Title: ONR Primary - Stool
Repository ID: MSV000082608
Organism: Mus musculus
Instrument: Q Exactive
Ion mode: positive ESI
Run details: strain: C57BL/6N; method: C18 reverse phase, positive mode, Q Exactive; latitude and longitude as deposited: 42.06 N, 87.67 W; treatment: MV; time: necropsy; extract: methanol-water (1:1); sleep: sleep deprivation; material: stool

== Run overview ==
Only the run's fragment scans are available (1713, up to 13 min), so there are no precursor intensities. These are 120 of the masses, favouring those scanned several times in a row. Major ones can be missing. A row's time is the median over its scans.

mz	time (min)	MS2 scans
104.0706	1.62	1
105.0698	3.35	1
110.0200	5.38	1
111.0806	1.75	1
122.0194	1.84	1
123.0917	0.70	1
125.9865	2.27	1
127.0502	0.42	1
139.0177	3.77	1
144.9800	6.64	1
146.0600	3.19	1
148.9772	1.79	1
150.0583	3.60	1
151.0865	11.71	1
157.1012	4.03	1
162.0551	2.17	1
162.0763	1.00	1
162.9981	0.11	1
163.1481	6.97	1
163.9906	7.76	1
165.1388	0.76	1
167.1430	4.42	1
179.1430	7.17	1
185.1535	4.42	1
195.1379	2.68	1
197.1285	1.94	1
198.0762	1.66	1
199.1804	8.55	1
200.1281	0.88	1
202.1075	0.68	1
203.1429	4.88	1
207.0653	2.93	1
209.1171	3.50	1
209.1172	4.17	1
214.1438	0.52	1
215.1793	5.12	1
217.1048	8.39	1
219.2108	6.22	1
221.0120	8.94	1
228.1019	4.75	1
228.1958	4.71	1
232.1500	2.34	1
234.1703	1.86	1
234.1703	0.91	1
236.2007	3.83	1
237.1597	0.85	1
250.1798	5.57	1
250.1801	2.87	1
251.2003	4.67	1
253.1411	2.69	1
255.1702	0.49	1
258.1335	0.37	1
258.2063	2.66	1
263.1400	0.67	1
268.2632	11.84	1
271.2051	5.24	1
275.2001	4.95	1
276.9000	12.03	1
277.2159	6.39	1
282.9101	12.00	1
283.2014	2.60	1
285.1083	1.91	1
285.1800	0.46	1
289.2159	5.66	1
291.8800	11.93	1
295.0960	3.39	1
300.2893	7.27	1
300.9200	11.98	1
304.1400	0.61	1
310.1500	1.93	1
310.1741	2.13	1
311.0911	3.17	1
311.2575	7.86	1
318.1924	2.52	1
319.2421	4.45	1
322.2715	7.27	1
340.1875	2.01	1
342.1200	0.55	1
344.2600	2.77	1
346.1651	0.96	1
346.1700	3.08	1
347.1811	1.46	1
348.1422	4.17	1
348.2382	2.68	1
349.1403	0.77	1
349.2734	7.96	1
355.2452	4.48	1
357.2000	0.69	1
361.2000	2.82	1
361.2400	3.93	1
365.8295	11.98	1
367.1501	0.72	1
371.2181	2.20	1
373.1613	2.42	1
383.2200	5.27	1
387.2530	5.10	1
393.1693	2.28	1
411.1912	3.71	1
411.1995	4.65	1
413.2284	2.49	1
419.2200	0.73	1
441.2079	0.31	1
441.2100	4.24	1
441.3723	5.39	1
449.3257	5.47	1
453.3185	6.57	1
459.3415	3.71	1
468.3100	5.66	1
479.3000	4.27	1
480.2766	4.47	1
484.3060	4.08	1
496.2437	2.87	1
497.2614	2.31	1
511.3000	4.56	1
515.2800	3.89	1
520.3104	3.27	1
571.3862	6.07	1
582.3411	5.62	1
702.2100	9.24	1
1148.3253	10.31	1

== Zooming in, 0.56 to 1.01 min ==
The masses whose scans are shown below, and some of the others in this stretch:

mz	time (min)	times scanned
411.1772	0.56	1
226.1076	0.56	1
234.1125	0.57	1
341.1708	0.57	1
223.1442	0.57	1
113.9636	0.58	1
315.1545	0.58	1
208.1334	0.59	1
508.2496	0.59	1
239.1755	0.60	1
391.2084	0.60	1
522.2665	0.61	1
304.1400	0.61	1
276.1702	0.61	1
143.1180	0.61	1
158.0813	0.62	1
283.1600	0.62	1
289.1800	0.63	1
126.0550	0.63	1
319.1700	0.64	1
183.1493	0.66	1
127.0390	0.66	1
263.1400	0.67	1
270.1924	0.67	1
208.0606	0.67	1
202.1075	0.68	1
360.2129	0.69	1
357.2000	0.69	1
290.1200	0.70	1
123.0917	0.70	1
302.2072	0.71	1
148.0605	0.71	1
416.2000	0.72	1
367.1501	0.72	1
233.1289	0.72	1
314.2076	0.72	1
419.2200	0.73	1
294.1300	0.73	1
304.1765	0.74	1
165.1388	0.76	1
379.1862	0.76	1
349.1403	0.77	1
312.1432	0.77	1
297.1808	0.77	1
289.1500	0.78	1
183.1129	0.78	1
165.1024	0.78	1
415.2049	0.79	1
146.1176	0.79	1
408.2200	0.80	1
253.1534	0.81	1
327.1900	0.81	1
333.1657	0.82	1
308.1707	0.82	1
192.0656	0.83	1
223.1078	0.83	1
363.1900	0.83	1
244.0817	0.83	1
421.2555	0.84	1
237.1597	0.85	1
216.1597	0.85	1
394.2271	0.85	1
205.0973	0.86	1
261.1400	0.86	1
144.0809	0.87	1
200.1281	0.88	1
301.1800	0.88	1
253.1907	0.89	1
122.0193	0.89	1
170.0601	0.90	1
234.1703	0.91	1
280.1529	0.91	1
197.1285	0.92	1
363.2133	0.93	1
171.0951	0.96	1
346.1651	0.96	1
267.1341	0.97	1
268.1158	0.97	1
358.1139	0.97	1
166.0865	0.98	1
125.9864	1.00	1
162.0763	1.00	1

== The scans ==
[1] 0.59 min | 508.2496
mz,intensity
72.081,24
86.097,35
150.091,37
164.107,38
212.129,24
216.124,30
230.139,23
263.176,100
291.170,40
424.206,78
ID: Fragment formulas: 263.176 C15H23N2O2+, 164.107 C10H14NO+. C21H38N3O11+; most likely C21H37N3O11 as [M+H]+. No structure assigned.

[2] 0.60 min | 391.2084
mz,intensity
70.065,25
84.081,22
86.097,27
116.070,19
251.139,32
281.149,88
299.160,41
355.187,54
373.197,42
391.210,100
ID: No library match. Ranked ion formulas (unconfirmed): C17H31N2O8+ 0.14. Precursor loses H2O to 373.197, 2 H2O to 355.187. Fragments with one fitting formula: 116.070 C5H10NO2+, 86.097 C5H12N+, 84.081 C5H10N+, 70.065 C4H8N+. Possible markers: 86.097 (leucine or isoleucine immonium), 84.081 (lysine or pipecolate immonium), 70.065 (proline immonium).

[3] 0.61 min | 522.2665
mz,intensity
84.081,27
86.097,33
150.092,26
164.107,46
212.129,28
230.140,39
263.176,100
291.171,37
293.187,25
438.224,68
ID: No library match. No confident formula. Fragments with one fitting formula: 150.092 C9H12NO+, 86.097 C5H12N+, 84.081 C5H10N+. Possible markers: 86.097 (leucine or isoleucine immonium), 84.081 (lysine or pipecolate immonium).

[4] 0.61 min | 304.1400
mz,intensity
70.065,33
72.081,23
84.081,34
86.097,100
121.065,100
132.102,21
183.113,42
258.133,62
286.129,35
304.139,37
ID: Assigned product ions: 121.065 C8H9O+, 86.097 C5H12N+. Ion formula probably C14H18N5O3+.

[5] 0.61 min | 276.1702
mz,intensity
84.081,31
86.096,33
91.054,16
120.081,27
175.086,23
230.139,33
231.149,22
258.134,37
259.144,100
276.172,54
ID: Composition C15H22N3O2+; not identified further. Likely class: Carboxylic acids and derivatives. A better scan would help confirm this.
Chance of each structure for C15H21N3O2 [M+H]+: 3-(4-aminobutyl)-6-benzylpiperazine-2,5-dione, NCCCCC1NC(=O)C(Cc2ccccc2)NC1=O 0.35; not listed 0.65

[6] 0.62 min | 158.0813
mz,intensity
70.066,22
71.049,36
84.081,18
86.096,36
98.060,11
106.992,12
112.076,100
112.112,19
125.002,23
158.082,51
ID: Peaks explained: 112.076 C6H10NO+, 86.096 C5H12N+, 71.049 C4H7O+. C7H12NO3+; most likely C7H11NO3 as [M+H]+. No structure assigned.

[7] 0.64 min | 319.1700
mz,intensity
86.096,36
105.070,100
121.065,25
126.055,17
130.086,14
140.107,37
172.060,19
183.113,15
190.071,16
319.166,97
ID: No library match. No confident formula. Fragments with one fitting formula: 140.107 C8H14NO+, 126.055 C6H8NO2+, 121.065 C8H9O+, 105.070 C8H9+, 86.096 C5H12N+. Possible markers: 86.096 (leucine or isoleucine immonium).

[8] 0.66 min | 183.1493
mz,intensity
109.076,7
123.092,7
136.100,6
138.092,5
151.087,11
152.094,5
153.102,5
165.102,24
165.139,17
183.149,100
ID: Assigned product ions: 165.139 C10H17N2+, 109.076 C6H9N2+. C10H19N2O+; most likely C10H18N2O as [M+H]+. No structure assigned.

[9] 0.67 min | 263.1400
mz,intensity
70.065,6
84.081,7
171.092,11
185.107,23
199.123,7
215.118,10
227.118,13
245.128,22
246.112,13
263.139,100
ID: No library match. Ranked ion formulas (unconfirmed): C14H19N2O3+ 0.83. Under C14H19N2O3+: fragment formulas: 246.112 C14H16NO3+, 245.128 C14H17N2O2+, 227.118 C14H15N2O+, 215.118 C13H15N2O+, 185.107 C12H13N2+, 171.092 C11H11N2+. Precursor loses 2 H2O to 227.118, CH2O2 + H2O to 199.123.

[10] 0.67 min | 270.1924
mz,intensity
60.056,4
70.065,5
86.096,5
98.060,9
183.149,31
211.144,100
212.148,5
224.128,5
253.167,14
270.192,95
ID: C12H24N5O2+; most likely C12H23N5O2 as [M+H]+. No structure assigned. Likely class: Carboxylic acids and derivatives.
Chance of each structure for C12H23N5O2 [M+H]+: cyclo(L-Leu-Arg), CC(C)CC1NC(=O)C(CCCNC(=N)N)NC1=O 0.44; CCC(C)C1NC(=O)C(CCCNC(=N)N)NC1=O (in silico) 0.07; not listed 0.49

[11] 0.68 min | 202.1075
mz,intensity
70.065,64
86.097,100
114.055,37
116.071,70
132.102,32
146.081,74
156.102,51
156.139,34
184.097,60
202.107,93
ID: Composition C9H16NO4+; not identified further.

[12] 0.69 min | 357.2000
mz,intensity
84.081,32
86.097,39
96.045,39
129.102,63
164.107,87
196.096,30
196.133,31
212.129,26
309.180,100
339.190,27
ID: Fragment formulas: 309.180 C16H25N2O4+, 164.107 C10H14NO+. Ion formula probably C17H29N2O6+.

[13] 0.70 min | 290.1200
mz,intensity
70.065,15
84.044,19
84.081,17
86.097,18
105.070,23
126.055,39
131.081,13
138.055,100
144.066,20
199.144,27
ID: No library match. Ranked ion formulas (unconfirmed): C10H21NNaO7+ 0.11. Fragments with one fitting formula: 138.055 C7H8NO2+, 126.055 C6H8NO2+, 105.070 C8H9+, 86.097 C5H12N+, 84.044 C4H6NO+. Possible markers: 86.097 (leucine or isoleucine immonium), 84.044 (glutamate or glutamine fragment).

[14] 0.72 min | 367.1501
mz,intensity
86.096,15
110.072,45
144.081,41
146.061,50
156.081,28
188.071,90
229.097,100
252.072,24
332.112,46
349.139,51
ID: Peaks explained: 349.139 C17H21N2O6+, 229.097 C13H13N2O2+, 188.071 C11H10NO2+, 146.061 C9H8NO+. Tentatively 1-beta-D-Glucopyranosyl-L-tryptophan, NC(Cc1cn(C2OC(CO)C(O)C(O)C2O)c2ccccc12)C(=O)O or a related isomer (C17H22N2O7, [M+H]+).
Chance of each structure for C17H22N2O7 [M+H]+: 1-beta-D-Glucopyranosyl-L-tryptophan, NC(Cc1cn(C2OC(CO)C(O)C(O)C2O)c2ccccc12)C(=O)O 0.16; Tryptophan 2-C-mannoside, NC(Cc1c(C2OC(CO)C(O)C(O)C2O)[nH]c2ccccc12)C(=O)O 0.04; not listed 0.80

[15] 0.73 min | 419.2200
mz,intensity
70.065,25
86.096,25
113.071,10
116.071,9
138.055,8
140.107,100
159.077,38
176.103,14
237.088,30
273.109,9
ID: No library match. No confident formula. Fragments with one fitting formula: 159.077 C6H11N2O3+, 140.107 C8H14NO+, 113.071 C5H9N2O+, 86.096 C5H12N+, 70.065 C4H8N+. Possible markers: 86.096 (leucine or isoleucine immonium), 70.065 (proline immonium).

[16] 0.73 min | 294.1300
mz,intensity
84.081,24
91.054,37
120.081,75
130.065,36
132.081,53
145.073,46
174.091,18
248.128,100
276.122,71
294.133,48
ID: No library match. No confident formula. Fragments with one fitting formula: 132.081 C9H10N+, 130.065 C9H8N+, 120.081 C8H10N+, 91.054 C7H7+, 84.081 C5H10N+. Possible markers: 130.065 (indole methylene), 120.081 (phenylalanine immonium), 91.054 (benzyl or tropylium).

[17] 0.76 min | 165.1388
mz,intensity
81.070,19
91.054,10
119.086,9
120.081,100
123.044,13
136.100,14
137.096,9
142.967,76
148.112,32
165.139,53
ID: Assigned product ions: 148.112 C10H14N+, 120.081 C8H10N+, 119.086 C9H11+, 91.054 C7H7+, 81.070 C6H9+. C10H17N2+; most likely C10H16N2 as [M+H]+. No structure assigned.

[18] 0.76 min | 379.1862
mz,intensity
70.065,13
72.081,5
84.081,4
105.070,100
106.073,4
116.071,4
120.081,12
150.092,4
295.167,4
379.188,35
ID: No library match. Ranked ion formulas (unconfirmed): C19H27N2O6+ 0.61. Top candidate: [M+H]+ of C19H26N2O6. Under C19H27N2O6+: fragment formulas: 120.081 C8H10N+, 105.070 C8H9+, 70.065 C4H8N+.

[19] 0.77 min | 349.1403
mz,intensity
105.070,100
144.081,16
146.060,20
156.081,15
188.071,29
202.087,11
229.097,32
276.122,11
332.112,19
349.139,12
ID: Appears at about the same time as scan 14, and the two masses fit one molecule, C17H22N2O7, as [M+H]+ there and [M+H-H2O]+ here. So this ion is probably C17H21N2O6+.

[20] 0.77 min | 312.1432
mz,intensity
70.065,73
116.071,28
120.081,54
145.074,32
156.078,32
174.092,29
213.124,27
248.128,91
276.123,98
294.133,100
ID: Fragments: 294.133 C15H20NO5+, 276.123 C15H18NO4+, 248.128 C14H18NO3+, 70.065 C4H8N+. C15H22NO6+; most likely C15H21NO6 as [M+H]+. No structure assigned.

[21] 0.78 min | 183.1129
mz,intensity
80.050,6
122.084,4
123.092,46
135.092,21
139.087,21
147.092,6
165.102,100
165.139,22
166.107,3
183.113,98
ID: Fragment formulas: 165.102 C9H13N2O+, 139.087 C7H11N2O+, 135.092 C8H11N2+, 123.092 C7H11N2+. Composition C9H15N2O2+; not identified further.

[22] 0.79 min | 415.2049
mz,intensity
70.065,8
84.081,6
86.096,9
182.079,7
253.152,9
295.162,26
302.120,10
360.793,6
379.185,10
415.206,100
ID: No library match. No confident formula. Precursor loses 2 H2O to 379.185, C6H10O5 to 253.152. Fragments with one fitting formula: 86.096 C5H12N+, 84.081 C5H10N+, 70.065 C4H8N+. Possible markers: 86.096 (leucine or isoleucine immonium), 84.081 (lysine or pipecolate immonium), 70.065 (proline immonium).

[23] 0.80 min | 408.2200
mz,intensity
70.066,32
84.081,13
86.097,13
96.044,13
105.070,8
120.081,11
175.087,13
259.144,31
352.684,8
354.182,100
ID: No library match. No confident formula. Fragments with one fitting formula: 120.081 C8H10N+, 96.044 C5H6NO+, 86.097 C5H12N+, 84.081 C5H10N+, 70.066 C4H8N+. Possible markers: 70.066 (proline immonium).

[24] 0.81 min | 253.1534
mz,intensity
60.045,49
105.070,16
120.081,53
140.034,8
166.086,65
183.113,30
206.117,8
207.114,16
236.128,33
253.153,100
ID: C11H22N2NaO3+; most likely C11H22N2O3 as [M+Na]+. No structure assigned.

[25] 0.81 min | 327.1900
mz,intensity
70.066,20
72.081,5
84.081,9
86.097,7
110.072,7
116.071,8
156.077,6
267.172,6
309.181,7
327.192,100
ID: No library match. Ranked ion formulas (unconfirmed): C16H27N2O5+ 0.57. Top candidate: [M+H]+ of C16H26N2O5. Fragments with one fitting formula: 116.071 C5H10NO2+, 86.097 C5H12N+, 84.081 C5H10N+, 72.081 C4H10N+, 70.066 C4H8N+. Possible markers: 86.097 (leucine or isoleucine immonium), 84.081 (lysine or pipecolate immonium), 70.066 (proline immonium).

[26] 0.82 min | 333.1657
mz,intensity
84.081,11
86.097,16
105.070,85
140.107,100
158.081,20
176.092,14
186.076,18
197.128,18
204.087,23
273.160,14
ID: Fragment formulas: 204.087 C8H14NO5+, 197.128 C10H17N2O2+, 186.076 C8H12NO4+, 158.081 C7H12NO3+, 140.107 C8H14NO+, 105.070 C8H9+. Ion formula probably C14H25N2O7+.
Chance of each structure for C14H24N2O7 [M+H]+: Spectinomycin, CNC1C(O)C(NC)C2OC3(O)C(=O)CC(C)OC3OC2C1O 0.26; not listed 0.74

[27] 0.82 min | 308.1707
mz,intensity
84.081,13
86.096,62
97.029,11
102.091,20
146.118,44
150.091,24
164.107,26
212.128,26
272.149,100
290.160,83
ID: Assigned ions: 290.160 C13H24NO6+, 272.149 C13H22NO5+, 146.118 C7H16NO2+, 86.096 C5H12N+. C13H26NO7+; most likely C13H25NO7 as [M+H]+. No structure assigned. Likely class: Carboxylic acids and derivatives.

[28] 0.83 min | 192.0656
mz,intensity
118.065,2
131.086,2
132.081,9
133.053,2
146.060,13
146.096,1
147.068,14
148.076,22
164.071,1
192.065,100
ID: Fragments: 148.076 C9H10NO+, 146.060 C9H8NO+, 118.065 C8H8N+. C10H10NO3+; most likely C10H9NO3 as [M+H]+. No structure assigned.

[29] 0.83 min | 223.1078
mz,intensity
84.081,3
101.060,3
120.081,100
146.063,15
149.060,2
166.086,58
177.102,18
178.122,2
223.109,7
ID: Neutral losses: CH2O2 (formic acid (or H2O + CO)) to 177.102. Characteristic ions: 120.081 phenylalanine immonium. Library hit: Glycyl-L-phenylalanine; C11H14N2O3; [M+H]+; NCC(=O)NC(Cc1ccccc1)C(=O)O. Belongs to Organic acids and derivatives / Carboxylic acids and derivatives.

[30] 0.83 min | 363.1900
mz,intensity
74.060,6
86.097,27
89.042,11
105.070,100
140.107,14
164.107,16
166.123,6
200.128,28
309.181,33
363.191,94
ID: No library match. No confident formula. Fragments with one fitting formula: 166.123 C10H16NO+, 164.107 C10H14NO+, 105.070 C8H9+, 86.097 C5H12N+, 74.060 C3H8NO+. Possible markers: 86.097 (leucine or isoleucine immonium).

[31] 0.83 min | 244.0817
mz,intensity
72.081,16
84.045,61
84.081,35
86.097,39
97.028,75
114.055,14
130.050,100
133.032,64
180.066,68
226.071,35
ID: Assigned product ions: 226.071 C10H12NO5+, 180.066 C9H10NO3+, 130.050 C5H8NO3+, 97.028 C5H5O2+, 84.081 C5H10N+, 84.045 C4H6NO+. C10H14NO6+; most likely C10H13NO6 as [M+H]+. No structure assigned. Likely class: Carboxylic acids and derivatives.

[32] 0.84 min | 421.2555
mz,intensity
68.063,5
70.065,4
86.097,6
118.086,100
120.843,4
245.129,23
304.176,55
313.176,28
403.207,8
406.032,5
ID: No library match. No confident formula. Fragments with one fitting formula: 118.086 C5H12NO2+, 86.097 C5H12N+.

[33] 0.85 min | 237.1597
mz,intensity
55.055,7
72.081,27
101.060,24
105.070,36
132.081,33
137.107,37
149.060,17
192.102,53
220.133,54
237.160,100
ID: Fragment formulas: 220.133 C13H18NO2+, 192.102 C11H14NO2+, 137.107 C8H13N2+, 132.081 C9H10N+, 105.070 C8H9+, 72.081 C4H10N+. Composition C13H21N2O2+; not identified further.
Chance of each structure for C13H20N2O2 [M+H]+: N-(4-aminobutyl)-3-(2-hydroxyphenyl)propanamide, NCCCCNC(=O)CCc1ccccc1O 0.07; NCCCCNC(=O)C(O)Cc1ccccc1 (in silico) 0.06; N-(4-aminobutyl)-3-(4-hydroxyphenyl)propanimidic acid, NCCCCNC(=O)CCc1ccc(O)cc1 0.04; not listed 0.83

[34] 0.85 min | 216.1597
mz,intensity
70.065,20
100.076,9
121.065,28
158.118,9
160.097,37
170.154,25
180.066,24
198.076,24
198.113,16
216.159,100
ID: C11H22NO3+; most likely C11H21NO3 as [M+H]+. No structure assigned.

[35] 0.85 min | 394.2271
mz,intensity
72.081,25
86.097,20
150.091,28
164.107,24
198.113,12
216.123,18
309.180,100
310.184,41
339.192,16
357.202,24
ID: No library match. No confident formula. Fragments with one fitting formula: 164.107 C10H14NO+, 150.091 C9H12NO+, 86.097 C5H12N+, 72.081 C4H10N+. Possible markers: 86.097 (leucine or isoleucine immonium).

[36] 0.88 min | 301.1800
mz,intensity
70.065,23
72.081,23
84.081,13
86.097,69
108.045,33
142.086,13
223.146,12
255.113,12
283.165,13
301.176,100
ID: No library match. No confident formula. Fragments with one fitting formula: 108.045 C6H6NO+, 86.097 C5H12N+, 84.081 C5H10N+, 72.081 C4H10N+, 70.065 C4H8N+. Possible markers: 86.097 (leucine or isoleucine immonium), 84.081 (lysine or pipecolate immonium), 70.065 (proline immonium).

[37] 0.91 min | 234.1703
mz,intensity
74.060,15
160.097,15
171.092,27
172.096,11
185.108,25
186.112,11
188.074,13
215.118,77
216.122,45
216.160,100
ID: Assigned product ions: 216.160 C11H22NO3+, 160.097 C7H14NO3+, 74.060 C3H8NO+. Ion formula probably C11H24NO4+.

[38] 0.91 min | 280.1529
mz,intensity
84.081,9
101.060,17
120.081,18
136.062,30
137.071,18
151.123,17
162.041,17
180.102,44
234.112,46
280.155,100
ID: Ion formula probably C15H22NO4+. A better scan would help confirm this.

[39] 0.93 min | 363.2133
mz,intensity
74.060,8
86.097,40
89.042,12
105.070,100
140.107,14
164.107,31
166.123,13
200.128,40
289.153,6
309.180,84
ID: Ion formula probably C16H31N2O7+. A better scan would help confirm this.

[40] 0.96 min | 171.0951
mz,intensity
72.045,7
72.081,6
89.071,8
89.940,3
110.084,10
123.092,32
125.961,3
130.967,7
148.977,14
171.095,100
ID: Assigned product ions: 123.092 C7H11N2+, 72.081 C4H10N+. Ion formula probably C8H15N2S+.

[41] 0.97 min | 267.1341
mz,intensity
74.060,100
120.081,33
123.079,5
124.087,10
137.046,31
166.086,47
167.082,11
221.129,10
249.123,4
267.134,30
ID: Losses: CH2O2 (formic acid (or H2O + CO)) to 221.129. Diagnostic: 120.081 phenylalanine immonium. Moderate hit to H-Thr-Phe-OH, c1ccccc1CC(NC(=O)C(N)C(C)O)C(=O)O; C13H18N2O4 as [M+H]+. The formula is firmer than the structure. Class: Organic acids and derivatives > Carboxylic acids and derivatives.

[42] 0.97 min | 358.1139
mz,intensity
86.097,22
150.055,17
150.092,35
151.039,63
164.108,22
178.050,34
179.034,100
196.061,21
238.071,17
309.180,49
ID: Assigned ions: 179.034 C9H7O4+, 178.050 C9H8NO3+, 151.039 C8H7O3+, 150.092 C9H12NO+. Composition C15H20NO9+; not identified further. Likely class: Carboxylic acids and derivatives.

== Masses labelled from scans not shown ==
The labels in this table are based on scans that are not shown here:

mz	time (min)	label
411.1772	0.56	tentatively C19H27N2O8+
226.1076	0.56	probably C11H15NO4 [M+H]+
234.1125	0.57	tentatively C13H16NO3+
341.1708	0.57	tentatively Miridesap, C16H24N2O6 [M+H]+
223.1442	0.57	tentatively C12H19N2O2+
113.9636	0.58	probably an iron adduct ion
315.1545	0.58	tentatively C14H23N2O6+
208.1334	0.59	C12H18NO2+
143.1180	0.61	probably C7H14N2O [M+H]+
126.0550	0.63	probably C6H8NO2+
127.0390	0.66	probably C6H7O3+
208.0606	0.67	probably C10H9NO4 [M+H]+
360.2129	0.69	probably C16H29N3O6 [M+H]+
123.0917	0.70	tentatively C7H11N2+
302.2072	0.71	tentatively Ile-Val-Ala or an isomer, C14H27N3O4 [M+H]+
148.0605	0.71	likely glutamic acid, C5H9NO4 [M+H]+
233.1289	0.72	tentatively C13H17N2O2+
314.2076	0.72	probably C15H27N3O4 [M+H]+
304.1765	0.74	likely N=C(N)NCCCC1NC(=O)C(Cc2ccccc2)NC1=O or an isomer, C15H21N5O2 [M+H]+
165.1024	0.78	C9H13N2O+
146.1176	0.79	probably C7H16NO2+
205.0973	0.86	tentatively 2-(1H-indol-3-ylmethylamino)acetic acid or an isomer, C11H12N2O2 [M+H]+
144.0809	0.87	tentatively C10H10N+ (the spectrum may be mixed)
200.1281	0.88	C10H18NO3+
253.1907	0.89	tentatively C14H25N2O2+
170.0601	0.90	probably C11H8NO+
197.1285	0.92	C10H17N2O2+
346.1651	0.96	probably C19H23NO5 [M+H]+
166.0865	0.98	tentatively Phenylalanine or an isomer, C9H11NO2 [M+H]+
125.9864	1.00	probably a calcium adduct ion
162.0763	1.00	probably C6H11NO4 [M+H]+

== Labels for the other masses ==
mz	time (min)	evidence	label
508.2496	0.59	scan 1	probably C21H37N3O11 [M+H]+
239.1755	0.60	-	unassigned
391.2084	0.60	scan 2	unassigned
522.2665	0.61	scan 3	unassigned
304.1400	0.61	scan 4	tentatively C14H18N5O3+
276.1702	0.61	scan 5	probably C15H22N3O2+
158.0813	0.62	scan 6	probably C7H11NO3 [M+H]+
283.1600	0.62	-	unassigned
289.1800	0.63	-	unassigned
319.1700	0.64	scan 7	unassigned
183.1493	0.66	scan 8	probably C10H18N2O [M+H]+
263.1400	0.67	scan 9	unassigned
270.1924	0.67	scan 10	probably C12H23N5O2 [M+H]+
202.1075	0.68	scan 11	C9H16NO4+
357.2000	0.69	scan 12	tentatively C17H29N2O6+
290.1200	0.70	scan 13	unassigned
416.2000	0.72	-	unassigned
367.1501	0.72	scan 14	tentatively 1-beta-D-Glucopyranosyl-L-tryptophan or an isomer, C17H22N2O7 [M+H]+
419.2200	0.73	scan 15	unassigned
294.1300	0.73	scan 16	unassigned
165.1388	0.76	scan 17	probably C10H16N2 [M+H]+
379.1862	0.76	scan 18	unassigned
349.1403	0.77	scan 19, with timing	probably [M+H-H2O]+ of the molecule that gives 367.1501 (tentatively 1-beta-D-Glucopyranosyl-L-tryptophan or an isomer)
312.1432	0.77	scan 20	probably C15H21NO6 [M+H]+
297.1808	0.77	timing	probably [M+H-NH3]+ of the molecule that gives 314.2076 (C15H27N3O4)
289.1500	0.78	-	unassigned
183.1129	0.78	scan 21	C9H15N2O2+
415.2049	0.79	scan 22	unassigned
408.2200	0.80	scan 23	unassigned
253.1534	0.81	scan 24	probably C11H22N2O3 [M+Na]+
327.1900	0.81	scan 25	unassigned
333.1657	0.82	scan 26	tentatively C14H25N2O7+
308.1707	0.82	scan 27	probably C13H25NO7 [M+H]+
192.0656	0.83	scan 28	probably C10H9NO3 [M+H]+
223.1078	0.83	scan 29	putatively Glycyl-L-phenylalanine, C11H14N2O3 [M+H]+
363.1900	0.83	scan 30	unassigned
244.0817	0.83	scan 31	probably C10H13NO6 [M+H]+
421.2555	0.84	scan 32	unassigned
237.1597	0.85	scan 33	C13H21N2O2+
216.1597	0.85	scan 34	probably C11H21NO3 [M+H]+
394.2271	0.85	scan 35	unassigned
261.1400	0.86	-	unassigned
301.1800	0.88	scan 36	unassigned
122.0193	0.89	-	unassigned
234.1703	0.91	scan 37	tentatively C11H24NO4+
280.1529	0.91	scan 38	tentatively C15H22NO4+
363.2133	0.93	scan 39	tentatively C16H31N2O7+
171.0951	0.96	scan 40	tentatively C8H15N2S+
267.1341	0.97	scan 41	tentatively H-Thr-Phe-OH or an isomer, C13H18N2O4 [M+H]+
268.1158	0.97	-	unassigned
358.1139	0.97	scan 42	C15H20NO9+

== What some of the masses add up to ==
- At 0.72 min, 2 masses probably come from one molecule, tentatively 1-beta-D-Glucopyranosyl-L-tryptophan or an isomer (C17H22N2O7): 367.1501 [M+H]+ and 349.1403 [M+H-H2O]+.
- At 0.72 min, 2 masses probably come from one molecule, C15H27N3O4: 314.2076 [M+H]+ and 297.1808 [M+H-NH3]+.